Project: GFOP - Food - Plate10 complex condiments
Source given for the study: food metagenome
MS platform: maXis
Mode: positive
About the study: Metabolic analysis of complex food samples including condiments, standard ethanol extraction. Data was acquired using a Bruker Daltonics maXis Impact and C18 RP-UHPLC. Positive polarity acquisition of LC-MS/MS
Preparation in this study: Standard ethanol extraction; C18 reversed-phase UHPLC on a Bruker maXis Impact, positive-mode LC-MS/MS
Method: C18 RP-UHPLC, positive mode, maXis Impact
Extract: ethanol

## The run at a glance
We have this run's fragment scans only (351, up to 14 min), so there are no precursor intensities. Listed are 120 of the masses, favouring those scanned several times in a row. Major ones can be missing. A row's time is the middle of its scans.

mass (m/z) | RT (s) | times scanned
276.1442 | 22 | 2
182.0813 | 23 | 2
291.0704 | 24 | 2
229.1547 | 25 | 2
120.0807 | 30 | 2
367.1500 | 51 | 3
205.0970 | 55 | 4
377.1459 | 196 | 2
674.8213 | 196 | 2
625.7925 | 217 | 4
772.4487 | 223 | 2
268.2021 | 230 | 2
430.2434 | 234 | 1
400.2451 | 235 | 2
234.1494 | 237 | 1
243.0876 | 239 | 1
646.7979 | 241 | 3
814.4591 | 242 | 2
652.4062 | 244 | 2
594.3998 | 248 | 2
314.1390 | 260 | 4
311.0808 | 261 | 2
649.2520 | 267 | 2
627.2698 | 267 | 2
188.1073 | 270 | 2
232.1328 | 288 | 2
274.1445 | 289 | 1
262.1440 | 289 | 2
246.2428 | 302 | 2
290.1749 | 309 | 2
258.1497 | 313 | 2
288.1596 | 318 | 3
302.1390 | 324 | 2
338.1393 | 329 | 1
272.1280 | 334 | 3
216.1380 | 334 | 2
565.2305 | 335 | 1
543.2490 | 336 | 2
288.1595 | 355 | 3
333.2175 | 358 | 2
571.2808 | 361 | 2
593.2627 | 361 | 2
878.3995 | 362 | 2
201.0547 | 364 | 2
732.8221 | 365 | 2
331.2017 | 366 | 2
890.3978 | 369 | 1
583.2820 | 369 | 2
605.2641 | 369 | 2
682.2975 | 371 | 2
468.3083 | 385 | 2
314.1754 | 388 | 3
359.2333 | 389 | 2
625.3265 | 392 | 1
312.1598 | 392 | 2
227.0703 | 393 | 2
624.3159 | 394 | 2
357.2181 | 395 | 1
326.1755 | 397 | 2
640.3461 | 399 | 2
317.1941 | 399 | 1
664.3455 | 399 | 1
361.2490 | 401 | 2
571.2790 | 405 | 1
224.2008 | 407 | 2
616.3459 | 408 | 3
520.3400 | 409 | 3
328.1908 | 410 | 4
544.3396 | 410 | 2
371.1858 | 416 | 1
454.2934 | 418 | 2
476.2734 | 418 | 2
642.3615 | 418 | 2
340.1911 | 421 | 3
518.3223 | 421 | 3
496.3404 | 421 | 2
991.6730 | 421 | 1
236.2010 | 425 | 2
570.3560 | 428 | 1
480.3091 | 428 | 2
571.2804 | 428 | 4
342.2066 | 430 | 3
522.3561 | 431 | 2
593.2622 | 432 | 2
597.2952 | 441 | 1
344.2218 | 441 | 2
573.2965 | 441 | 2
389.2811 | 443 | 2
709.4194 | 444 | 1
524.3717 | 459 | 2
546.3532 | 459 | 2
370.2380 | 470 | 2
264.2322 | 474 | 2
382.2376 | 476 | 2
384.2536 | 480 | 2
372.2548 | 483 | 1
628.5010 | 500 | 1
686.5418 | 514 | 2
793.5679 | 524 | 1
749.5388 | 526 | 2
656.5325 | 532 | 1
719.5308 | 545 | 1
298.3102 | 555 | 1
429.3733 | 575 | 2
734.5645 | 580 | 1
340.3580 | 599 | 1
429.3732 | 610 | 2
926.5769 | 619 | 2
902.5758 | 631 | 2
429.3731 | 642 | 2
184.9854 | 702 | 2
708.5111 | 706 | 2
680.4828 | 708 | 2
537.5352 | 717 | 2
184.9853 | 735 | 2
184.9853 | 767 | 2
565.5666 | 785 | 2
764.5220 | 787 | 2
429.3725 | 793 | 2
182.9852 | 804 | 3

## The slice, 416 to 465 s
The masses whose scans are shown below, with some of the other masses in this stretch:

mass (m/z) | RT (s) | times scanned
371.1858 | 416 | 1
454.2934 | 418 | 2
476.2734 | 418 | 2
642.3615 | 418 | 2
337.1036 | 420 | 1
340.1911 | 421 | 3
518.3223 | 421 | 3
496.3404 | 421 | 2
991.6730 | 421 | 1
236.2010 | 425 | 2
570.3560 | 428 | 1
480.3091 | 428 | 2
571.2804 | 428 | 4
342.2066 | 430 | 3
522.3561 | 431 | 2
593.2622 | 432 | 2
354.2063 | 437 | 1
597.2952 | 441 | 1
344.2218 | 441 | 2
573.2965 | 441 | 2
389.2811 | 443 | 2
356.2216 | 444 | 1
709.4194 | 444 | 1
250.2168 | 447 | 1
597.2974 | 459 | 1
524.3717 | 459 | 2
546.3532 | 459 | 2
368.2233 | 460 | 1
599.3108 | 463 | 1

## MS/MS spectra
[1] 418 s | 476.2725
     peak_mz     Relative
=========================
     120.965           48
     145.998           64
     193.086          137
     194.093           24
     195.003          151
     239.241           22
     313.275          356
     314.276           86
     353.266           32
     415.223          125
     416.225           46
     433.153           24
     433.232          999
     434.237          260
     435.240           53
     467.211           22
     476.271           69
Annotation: Tentatively the lipid LPE 16:0 (C21H44NO7P, [M+Na]+). (p = 0.60).
Peak assignments: m/z 476.271 precursor | m/z 433.232 C19H39NaO7P+ loss of C2H5N | m/z 415.223 C19H37NaO6P+ loss of C2H7NO | m/z 195.003 C3H9NaO6P+ | m/z 193.086 C11H13O3+ | m/z 145.998 C2H6NNaO3P+

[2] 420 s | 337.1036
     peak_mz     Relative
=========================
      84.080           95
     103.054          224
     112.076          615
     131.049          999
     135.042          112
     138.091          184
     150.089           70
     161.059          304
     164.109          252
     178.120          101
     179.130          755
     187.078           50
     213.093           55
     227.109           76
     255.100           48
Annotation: By mass alone: 138.091 C8H12NO+, 112.076 C6H10NO+, 103.054 C8H7+.

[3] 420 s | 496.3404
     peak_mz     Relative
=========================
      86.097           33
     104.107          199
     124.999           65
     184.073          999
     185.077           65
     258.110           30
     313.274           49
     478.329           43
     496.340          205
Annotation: Lipid: LPC 16:0 (C24H50NO7P, [M+H]+).
Peak assignments: m/z 496.340 precursor | m/z 478.329 C24H49NO6P+ loss of H2O | m/z 313.274 C19H37O3+ | m/z 184.073 C5H15NO4P+ | m/z 124.999 C2H6O4P+ | m/z 104.107 C5H14NO+

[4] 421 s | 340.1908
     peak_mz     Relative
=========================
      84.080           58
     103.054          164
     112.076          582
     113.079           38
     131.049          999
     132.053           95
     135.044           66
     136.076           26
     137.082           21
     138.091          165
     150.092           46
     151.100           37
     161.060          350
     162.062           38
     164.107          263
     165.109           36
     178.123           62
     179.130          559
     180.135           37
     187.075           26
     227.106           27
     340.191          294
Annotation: Ion formula C21H26NO3+; adduct and structure open. (p = 0.99). Class: Benzodioxoles.
Peak assignments: m/z 340.191 precursor | m/z 179.130 C11H17NO+• | m/z 178.123 C11H16NO+ | m/z 164.107 C10H14NO+ | m/z 161.060 C10H9O2+ | m/z 150.092 C9H12NO+ | m/z 138.091 C8H12NO+ | m/z 135.044 C8H7O2+ | m/z 131.049 C9H7O+ | m/z 112.076 C6H10NO+ | m/z 103.054 C8H7+ | m/z 84.080 C5H10N+

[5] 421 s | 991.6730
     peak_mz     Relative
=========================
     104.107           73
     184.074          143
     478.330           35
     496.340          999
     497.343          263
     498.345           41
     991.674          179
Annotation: Comes out with scan 3, and the two masses fit one molecule, C24H50NO7P, as [M+H]+ there and [2M+H]+ here. The ion is then C48H101N2O14P2+.
Peak assignments: m/z 991.674 precursor | m/z 184.074 C5H15NO4P+ | m/z 104.107 C5H14NO+

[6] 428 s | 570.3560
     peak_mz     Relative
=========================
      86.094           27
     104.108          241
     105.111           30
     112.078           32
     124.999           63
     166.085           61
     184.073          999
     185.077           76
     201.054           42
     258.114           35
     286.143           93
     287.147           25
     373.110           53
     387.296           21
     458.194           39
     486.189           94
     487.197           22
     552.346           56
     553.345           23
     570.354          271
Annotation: lysophosphatidylcholine; LPC 22:5; C30H52NO7P; [M+H]+.
Peak assignments: m/z 570.354 precursor | m/z 552.346 C30H51NO6P+ loss of H2O | m/z 286.143 C17H20NO3+ | m/z 201.054 C12H9O3+ | m/z 184.073 C5H15NO4P+ | m/z 166.085 C9H12NO2+ | m/z 124.999 C2H6O4P+ | m/z 104.108 C5H14NO+

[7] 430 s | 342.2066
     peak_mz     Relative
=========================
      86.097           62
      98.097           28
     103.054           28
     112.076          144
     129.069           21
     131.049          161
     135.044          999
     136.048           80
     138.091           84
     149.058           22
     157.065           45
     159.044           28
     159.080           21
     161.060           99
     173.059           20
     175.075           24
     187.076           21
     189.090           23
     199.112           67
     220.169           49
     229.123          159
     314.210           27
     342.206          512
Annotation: C21H27NO3, seen as [M+H]+. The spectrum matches Pipernonaline, C(=CCCCCC=Cc1ccc2c(c1)OCO2)C(=O)N1CCCCC1 (MSI level 2). Class: Benzodioxoles.
Peak assignments: m/z 342.206 precursor | m/z 229.123 C15H17O2+ (*C=CCCCCC=Cc1ccc2c(c1)OCO2) | m/z 220.169 C14H22NO+ (*C=CCCCCC=CC(=O)N1CCCCC1) | m/z 199.112 C14H15O+ | m/z 189.090 C12H13O2+ (*CCCC=Cc1ccc2c(c1)OCO2) | m/z 187.076 C12H11O2+ | m/z 175.075 C11H11O2+ (*CCC=Cc1ccc2c(c1)OCO2) | m/z 173.059 C11H9O2+ | m/z 161.060 C10H9O2+ (*CC=Cc1ccc2c(c1)OCO2) | m/z 159.080 C11H11O+ | m/z 159.044 C10H7O2+ | m/z 157.065 C11H9O+ | m/z 138.091 C8H12NO+ (*C=CC(=O)N1CCCCC1) | m/z 135.044 C8H7O2+ | m/z 131.049 C9H7O+ | m/z 129.069 C10H9+ | m/z 112.076 C6H10NO+ (*C(=O)N1CCCCC1) | m/z 103.054 C8H7+ | m/z 98.097 C6H12N+ | m/z 86.097 C5H12N+ (*N1CCCCC1)

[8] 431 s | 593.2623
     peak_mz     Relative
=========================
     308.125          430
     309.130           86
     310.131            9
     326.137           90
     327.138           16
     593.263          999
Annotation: Ion formula C34H38N2NaO6+; adduct and structure open. (p = 0.96).
Peak assignments: m/z 593.263 precursor | m/z 326.137 C17H21NNaO4+ | m/z 308.125 C17H19NNaO3+

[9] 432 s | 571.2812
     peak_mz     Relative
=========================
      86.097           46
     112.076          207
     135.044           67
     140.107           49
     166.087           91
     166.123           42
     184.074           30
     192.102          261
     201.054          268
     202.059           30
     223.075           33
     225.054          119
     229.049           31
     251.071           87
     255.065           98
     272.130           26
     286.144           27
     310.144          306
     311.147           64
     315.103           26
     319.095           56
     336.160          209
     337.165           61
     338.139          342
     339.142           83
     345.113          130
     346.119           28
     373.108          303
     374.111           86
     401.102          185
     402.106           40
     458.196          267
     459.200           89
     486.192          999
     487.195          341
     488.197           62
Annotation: [M+H]+ of C34H38N2O6; a weak lead is O=C(C1C=CC(c2ccc3c(c2)OCO3)C(C=Cc2ccc3c(c2)OCO3)C1C(=O)N1CCCCC1)N1CCCCC1 or something close to it. (p = 0.51). Class: Benzodioxoles.
Peak assignments: m/z 486.192 C29H28NO6+ loss of C5H11N | m/z 458.196 C28H28NO5+ | m/z 401.102 C24H17O6+ | m/z 373.108 C23H17O5+ | m/z 345.113 C22H17O4+ | m/z 338.139 C20H20NO4+ | m/z 336.160 C21H22NO3+ | m/z 319.095 C20H15O4+ | m/z 310.144 C19H20NO3+ | m/z 255.065 C15H11O4+ | m/z 251.071 C16H11O3+ | m/z 225.054 C14H9O3+ | m/z 201.054 C12H9O3+ | m/z 192.102 C11H14NO2+ | m/z 166.123 C10H16NO+ | m/z 166.087 C9H12NO2+ | m/z 140.107 C8H14NO+ | m/z 135.044 C8H7O2+ | m/z 112.076 C6H10NO+ | m/z 86.097 C5H12N+
Structure candidates for C34H38N2O6 [M+H]+, most likely first: O=C(C1C=CC(c2ccc3c(c2)OCO3)C(C=Cc2ccc3c(c2)OCO3)C1C(=O)N1CCCCC1)N1CCCCC1 (29%) | O=C(C1C=CC(c2ccc3c(c2)OCO3)C(C(=O)N2CCCCC2)C1C=Cc1ccc2c(c1)OCO2)N1CCCCC1 (13%) | Pipercyclobutanamide A(rel), O=C(C=CC1C(C=Cc2ccc3c(c2)OCO3)C(C(=O)N2CCCCC2)C1c1ccc2c(c1)OCO2)N1CCCCC1 (5%) | O=C(C=CC1C(c2ccc3c(c2)OCO3)C=CC(C(=O)N2CCCCC2)C1c1ccc2c(c1)OCO2)N1CCCCC1 (5%) | O=C(C1C(C=Cc2ccc3c(c2)OCO3)C(C=Cc2ccc3c(c2)OCO3)C1C(=O)N1CCCCC1)N1CCCCC1 (3%) | other (45%)

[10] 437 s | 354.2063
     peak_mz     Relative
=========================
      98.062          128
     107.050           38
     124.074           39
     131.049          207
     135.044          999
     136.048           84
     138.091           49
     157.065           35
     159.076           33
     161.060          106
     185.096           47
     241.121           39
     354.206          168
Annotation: Ion formula C22H28NO3+; adduct and structure open. (p = 1.00). Class: Benzodioxoles.
Peak assignments: m/z 354.206 precursor | m/z 185.096 C13H13O+ | m/z 161.060 C10H9O2+ | m/z 138.091 C8H12NO+ | m/z 135.044 C8H7O2+ | m/z 131.049 C9H7O+

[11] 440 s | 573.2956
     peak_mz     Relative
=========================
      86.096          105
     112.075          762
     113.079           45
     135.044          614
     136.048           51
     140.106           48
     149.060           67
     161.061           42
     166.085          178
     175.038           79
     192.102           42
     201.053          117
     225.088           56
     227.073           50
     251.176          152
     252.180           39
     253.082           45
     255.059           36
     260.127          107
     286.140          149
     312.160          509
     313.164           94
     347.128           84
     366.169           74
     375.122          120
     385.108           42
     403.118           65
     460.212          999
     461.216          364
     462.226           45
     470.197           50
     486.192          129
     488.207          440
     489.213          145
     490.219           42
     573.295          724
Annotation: C34H41N2O6+; most likely C34H40N2O6 as [M+H]+. No structure assigned. (p = 0.99). Class: Benzodioxoles.
Peak assignments: m/z 573.295 precursor | m/z 489.213 C29H31NO6+• | m/z 488.207 C29H30NO6+ loss of C5H11N | m/z 486.192 C29H28NO6+ loss of C5H13N | m/z 470.197 C29H28NO5+ | m/z 462.226 C28H32NO5+ | m/z 460.212 C28H30NO5+ | m/z 403.118 C24H19O6+ | m/z 385.108 C24H17O5+ | m/z 375.122 C23H19O5+ | m/z 366.169 C22H24NO4+ | m/z 347.128 C22H19O4+ | m/z 312.160 C19H22NO3+ | m/z 286.140 C14H22O6+• | m/z 253.082 C11H13N2O5+ | m/z 251.176 C14H23N2O2+ | m/z 225.088 C10H13N2O4+ | m/z 192.102 C11H14NO2+ | m/z 175.038 C10H7O3+ | m/z 166.085 C9H12NO2+ | m/z 149.060 C9H9O2+ | m/z 140.106 C8H14NO+ | m/z 135.044 C8H7O2+ | m/z 112.075 C6H10NO+ | m/z 86.096 C5H12N+
Structure candidates for C34H40N2O6 [M+H]+, most likely first: O=C(C1C=CC(c2ccc3c(c2)OCO3)C(C(=O)N2CCCCC2)C1CCc1ccc2c(c1)OCO2)N1CCCCC1 (27%) | O=C(C=CC1C(CCc2ccc3c(c2)OCO3)C(C(=O)N2CCCCC2)C1c1ccc2c(c1)OCO2)N1CCCCC1 (6%) | O=C(C1C=CC(c2ccc3c(c2)OCO3)C(CCc2ccc3c(c2)OCO3)C1C(=O)N1CCCCC1)N1CCCCC1 (in silico) (5%) | other (62%)

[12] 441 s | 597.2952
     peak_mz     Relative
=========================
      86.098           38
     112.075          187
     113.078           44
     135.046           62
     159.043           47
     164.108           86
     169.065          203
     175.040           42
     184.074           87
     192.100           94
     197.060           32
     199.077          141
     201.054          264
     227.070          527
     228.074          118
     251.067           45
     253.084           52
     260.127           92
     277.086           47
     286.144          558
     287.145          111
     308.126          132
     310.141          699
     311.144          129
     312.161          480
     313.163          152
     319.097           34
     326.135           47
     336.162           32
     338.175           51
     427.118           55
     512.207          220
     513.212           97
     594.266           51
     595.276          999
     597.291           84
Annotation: Ion formula C36H41N2O6+; adduct and structure open. (p = 0.98). Class: Benzodioxoles.
Peak assignments: m/z 597.291 precursor | m/z 512.207 C31H30NO6+ loss of C5H11N | m/z 427.118 C26H19O6+ | m/z 338.175 C21H24NO3+ | m/z 312.161 C22H20N2+• | m/z 310.141 C16H22O6+• | m/z 286.144 C17H20NO3+ | m/z 277.086 C18H13O3+ | m/z 227.070 C14H11O3+ | m/z 201.054 C12H9O3+ | m/z 169.065 C12H9O+ | m/z 112.075 C6H10NO+

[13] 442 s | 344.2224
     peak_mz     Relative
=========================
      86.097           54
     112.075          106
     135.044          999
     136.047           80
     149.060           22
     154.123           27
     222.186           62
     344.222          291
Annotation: C21H29NO3, seen as [M+H]+. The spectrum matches Piperolein B, O=C(CCCCCCC=Cc1ccc2c(c1)OCO2)N1CCCCC1 (MSI level 2). (Organoheterocyclic compounds / Benzodioxoles).
Peak assignments: m/z 344.222 precursor | m/z 222.186 C14H24NO+ (*C=CCCCCCCC(=O)N1CCCCC1) | m/z 154.123 C9H16NO+ (*CCCC(=O)N1CCCCC1) | m/z 135.044 C8H7O2+ | m/z 112.075 C6H10NO+ (*C(=O)N1CCCCC1) | m/z 86.097 C5H12N+ (*N1CCCCC1)

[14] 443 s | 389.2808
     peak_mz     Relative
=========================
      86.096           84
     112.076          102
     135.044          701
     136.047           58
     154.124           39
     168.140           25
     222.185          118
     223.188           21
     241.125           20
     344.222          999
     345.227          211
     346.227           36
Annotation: C23H37N2O3+; most likely C23H33NO3 as [M+NH4]+. No structure assigned. (p = 0.91). Class: Benzodioxoles.
Peak assignments: m/z 344.222 C21H30NO3+ loss of C2H7N | m/z 222.185 C14H24NO+ | m/z 135.044 C8H7O2+ | m/z 112.076 C6H10NO+ | m/z 86.096 C5H12N+
Structure candidates for C23H33NO3 [M+NH4]+, most likely first: 11-(1,3-benzodioxol-5-yl)-1-piperidin-1-ylundec-10-en-1-one, O=C(CCCCCCCCC=Cc1ccc2c(c1)OCO2)N1CCCCC1 (in silico) (21%) | other (79%)

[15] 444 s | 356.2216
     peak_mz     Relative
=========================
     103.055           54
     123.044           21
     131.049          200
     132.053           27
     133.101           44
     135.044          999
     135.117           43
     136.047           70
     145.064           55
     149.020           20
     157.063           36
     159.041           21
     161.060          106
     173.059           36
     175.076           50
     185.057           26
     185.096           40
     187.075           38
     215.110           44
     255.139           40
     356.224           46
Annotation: Ion formula C22H30NO3+; adduct and structure open. (p = 1.00). Class: Benzodioxoles.
Peak assignments: m/z 356.224 precursor | m/z 161.060 C10H9O2+ | m/z 145.064 C10H9O+ | m/z 135.117 C10H15+ | m/z 135.044 C8H7O2+ | m/z 133.101 C10H13+ | m/z 131.049 C9H7O+ | m/z 103.055 C8H7+

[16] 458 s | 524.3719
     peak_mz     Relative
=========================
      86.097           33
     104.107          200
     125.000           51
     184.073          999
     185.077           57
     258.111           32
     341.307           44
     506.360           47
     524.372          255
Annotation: lysophosphatidylcholine; LPC 18:0; C26H54NO7P; [M+H]+.
Peak assignments: m/z 524.372 precursor | m/z 506.360 C26H53NO6P+ loss of H2O | m/z 184.073 C5H15NO4P+ | m/z 125.000 C2H6O4P+ | m/z 104.107 C5H14NO+

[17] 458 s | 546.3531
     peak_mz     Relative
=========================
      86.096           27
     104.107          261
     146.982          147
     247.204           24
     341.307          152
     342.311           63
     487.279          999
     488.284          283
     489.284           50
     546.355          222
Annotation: Appears at about the same time as scan 16, and the two masses fit one molecule, C26H54NO7P, as [M+H]+ there and [M+Na]+ here. Lipid LPC 18:0 (C26H54NO7P, [M+Na]+), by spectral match. Belongs to lysophosphatidylcholine.
Peak assignments: m/z 546.355 precursor | m/z 487.279 C23H45NaO7P+ loss of C3H9N | m/z 341.307 C24H39N+• | m/z 146.982 C2H5NaO4P+ | m/z 104.107 C5H14NO+ | m/z 86.096 C5H12N+

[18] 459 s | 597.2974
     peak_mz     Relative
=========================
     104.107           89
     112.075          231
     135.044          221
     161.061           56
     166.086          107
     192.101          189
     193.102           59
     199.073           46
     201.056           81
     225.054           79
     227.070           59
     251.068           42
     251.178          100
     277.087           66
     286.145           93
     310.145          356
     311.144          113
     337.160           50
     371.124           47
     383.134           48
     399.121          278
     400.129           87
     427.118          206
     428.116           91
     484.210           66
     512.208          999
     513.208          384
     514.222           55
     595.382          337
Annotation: C36H41N2O6+; most likely C36H40N2O6 as [M+H]+. No structure assigned.

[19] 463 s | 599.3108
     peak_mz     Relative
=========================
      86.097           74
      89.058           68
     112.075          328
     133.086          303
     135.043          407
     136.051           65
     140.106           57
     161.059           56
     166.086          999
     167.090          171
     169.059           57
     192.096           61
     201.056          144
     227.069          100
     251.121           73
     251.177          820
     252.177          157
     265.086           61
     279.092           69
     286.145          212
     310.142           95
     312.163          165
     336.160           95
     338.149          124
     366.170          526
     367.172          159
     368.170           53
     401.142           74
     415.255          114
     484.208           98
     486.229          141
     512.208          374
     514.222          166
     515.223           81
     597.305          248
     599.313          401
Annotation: C36H43N2O6+; most likely C36H42N2O6 as [M+H]+. No structure assigned. (p = 0.90). Class: Benzodioxoles.
Peak assignments: m/z 599.313 precursor | m/z 514.222 C31H32NO6+ loss of C5H11N | m/z 512.208 C31H30NO6+ loss of C5H13N | m/z 486.229 C30H32NO5+ | m/z 366.170 C22H24NO4+ | m/z 336.160 C21H22NO3+ | m/z 312.163 C22H20N2+• | m/z 310.142 C19H20NO3+ | m/z 279.092 C20H11N2+ | m/z 265.086 C17H13O3+ | m/z 227.069 C14H11O3+ | m/z 166.086 C9H12NO2+ | m/z 161.059 C10H9O2+ | m/z 135.043 C8H7O2+ | m/z 112.075 C6H10NO+ | m/z 86.097 C5H12N+
Structure candidates for C36H42N2O6 [M+H]+, most likely first: O=C(C1C(C=Cc2ccc3c(c2)OCO3)C(CCC=Cc2ccc3c(c2)OCO3)C1C(=O)N1CCCCC1)N1CCCCC1 (in silico) (11%) | O=C(C1C=CC(c2ccc3c(c2)OCO3)C(CCC=Cc2ccc3c(c2)OCO3)C1C(=O)N1CCCCC1)N1CCCCC1 (in silico) (4%) | other (85%)

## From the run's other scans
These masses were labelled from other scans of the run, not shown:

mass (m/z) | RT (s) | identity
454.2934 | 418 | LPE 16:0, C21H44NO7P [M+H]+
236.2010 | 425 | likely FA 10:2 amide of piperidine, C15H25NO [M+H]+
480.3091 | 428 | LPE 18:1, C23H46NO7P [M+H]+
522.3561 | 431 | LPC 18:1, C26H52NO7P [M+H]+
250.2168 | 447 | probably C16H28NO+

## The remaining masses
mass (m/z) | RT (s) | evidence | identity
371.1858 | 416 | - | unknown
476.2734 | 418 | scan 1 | tentatively LPE 16:0, C21H44NO7P [M+Na]+
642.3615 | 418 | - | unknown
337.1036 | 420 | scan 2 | unknown
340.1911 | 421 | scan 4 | C21H26NO3+
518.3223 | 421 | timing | probably [M+Na]+ of the molecule that gives 496.3404 (LPC 16:0)
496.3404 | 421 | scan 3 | LPC 16:0, C24H50NO7P [M+H]+
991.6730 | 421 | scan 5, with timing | probably [2M+H]+ of the molecule that gives 496.3404 (LPC 16:0)
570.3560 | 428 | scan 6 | LPC 22:5, C30H52NO7P [M+H]+
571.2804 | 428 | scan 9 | tentatively O=C(C1C=CC(c2ccc3c(c2)OCO3)C(C=Cc2ccc3c(c2)OCO3)C1C(=O)N1CCCCC1)N1CCCCC1 or an isomer, C34H38N2O6 [M+H]+
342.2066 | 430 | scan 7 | putatively Pipernonaline, C21H27NO3 [M+H]+
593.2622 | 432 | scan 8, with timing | probably [M+Na]+ of the molecule that gives 571.2804 (C34H38N2O6)
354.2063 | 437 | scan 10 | C22H28NO3+
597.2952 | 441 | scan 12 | C36H41N2O6+
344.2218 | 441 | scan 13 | putatively Piperolein B, C21H29NO3 [M+H]+
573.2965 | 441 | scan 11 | probably C34H40N2O6 [M+H]+
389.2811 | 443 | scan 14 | probably C23H33NO3 [M+NH4]+
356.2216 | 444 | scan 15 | C22H30NO3+
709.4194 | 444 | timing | probably [2M+Na]+ of the molecule that gives 344.2218 (putatively Piperolein B)
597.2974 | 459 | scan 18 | probably C36H40N2O6 [M+H]+
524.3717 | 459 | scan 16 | LPC 18:0, C26H54NO7P [M+H]+
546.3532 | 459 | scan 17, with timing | probably [M+Na]+ of the molecule that gives 524.3717 (LPC 18:0)
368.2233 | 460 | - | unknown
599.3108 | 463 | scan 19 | probably C36H42N2O6 [M+H]+

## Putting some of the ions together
- At 421 s, 3 masses probably come from one molecule, LPC 16:0 (C24H50NO7P): 496.3404 [M+H]+, 518.3223 [M+Na]+ and 991.6730 [2M+H]+.
- At 428 s, 2 masses probably come from one molecule, tentatively O=C(C1C=CC(c2ccc3c(c2)OCO3)C(C=Cc2ccc3c(c2)OCO3)C1C(=O)N1CCCCC1)N1CCCCC1 or an isomer (C34H38N2O6): 571.2804 [M+H]+ and 593.2622 [M+Na]+.
- At 441 s, 2 masses probably come from one molecule, putatively Piperolein B (C21H29NO3): 344.2218 [M+H]+ and 709.4194 [2M+Na]+.
- At 459 s, 2 masses probably come from one molecule, LPC 18:0 (C26H54NO7P): 524.3717 [M+H]+ and 546.3532 [M+Na]+.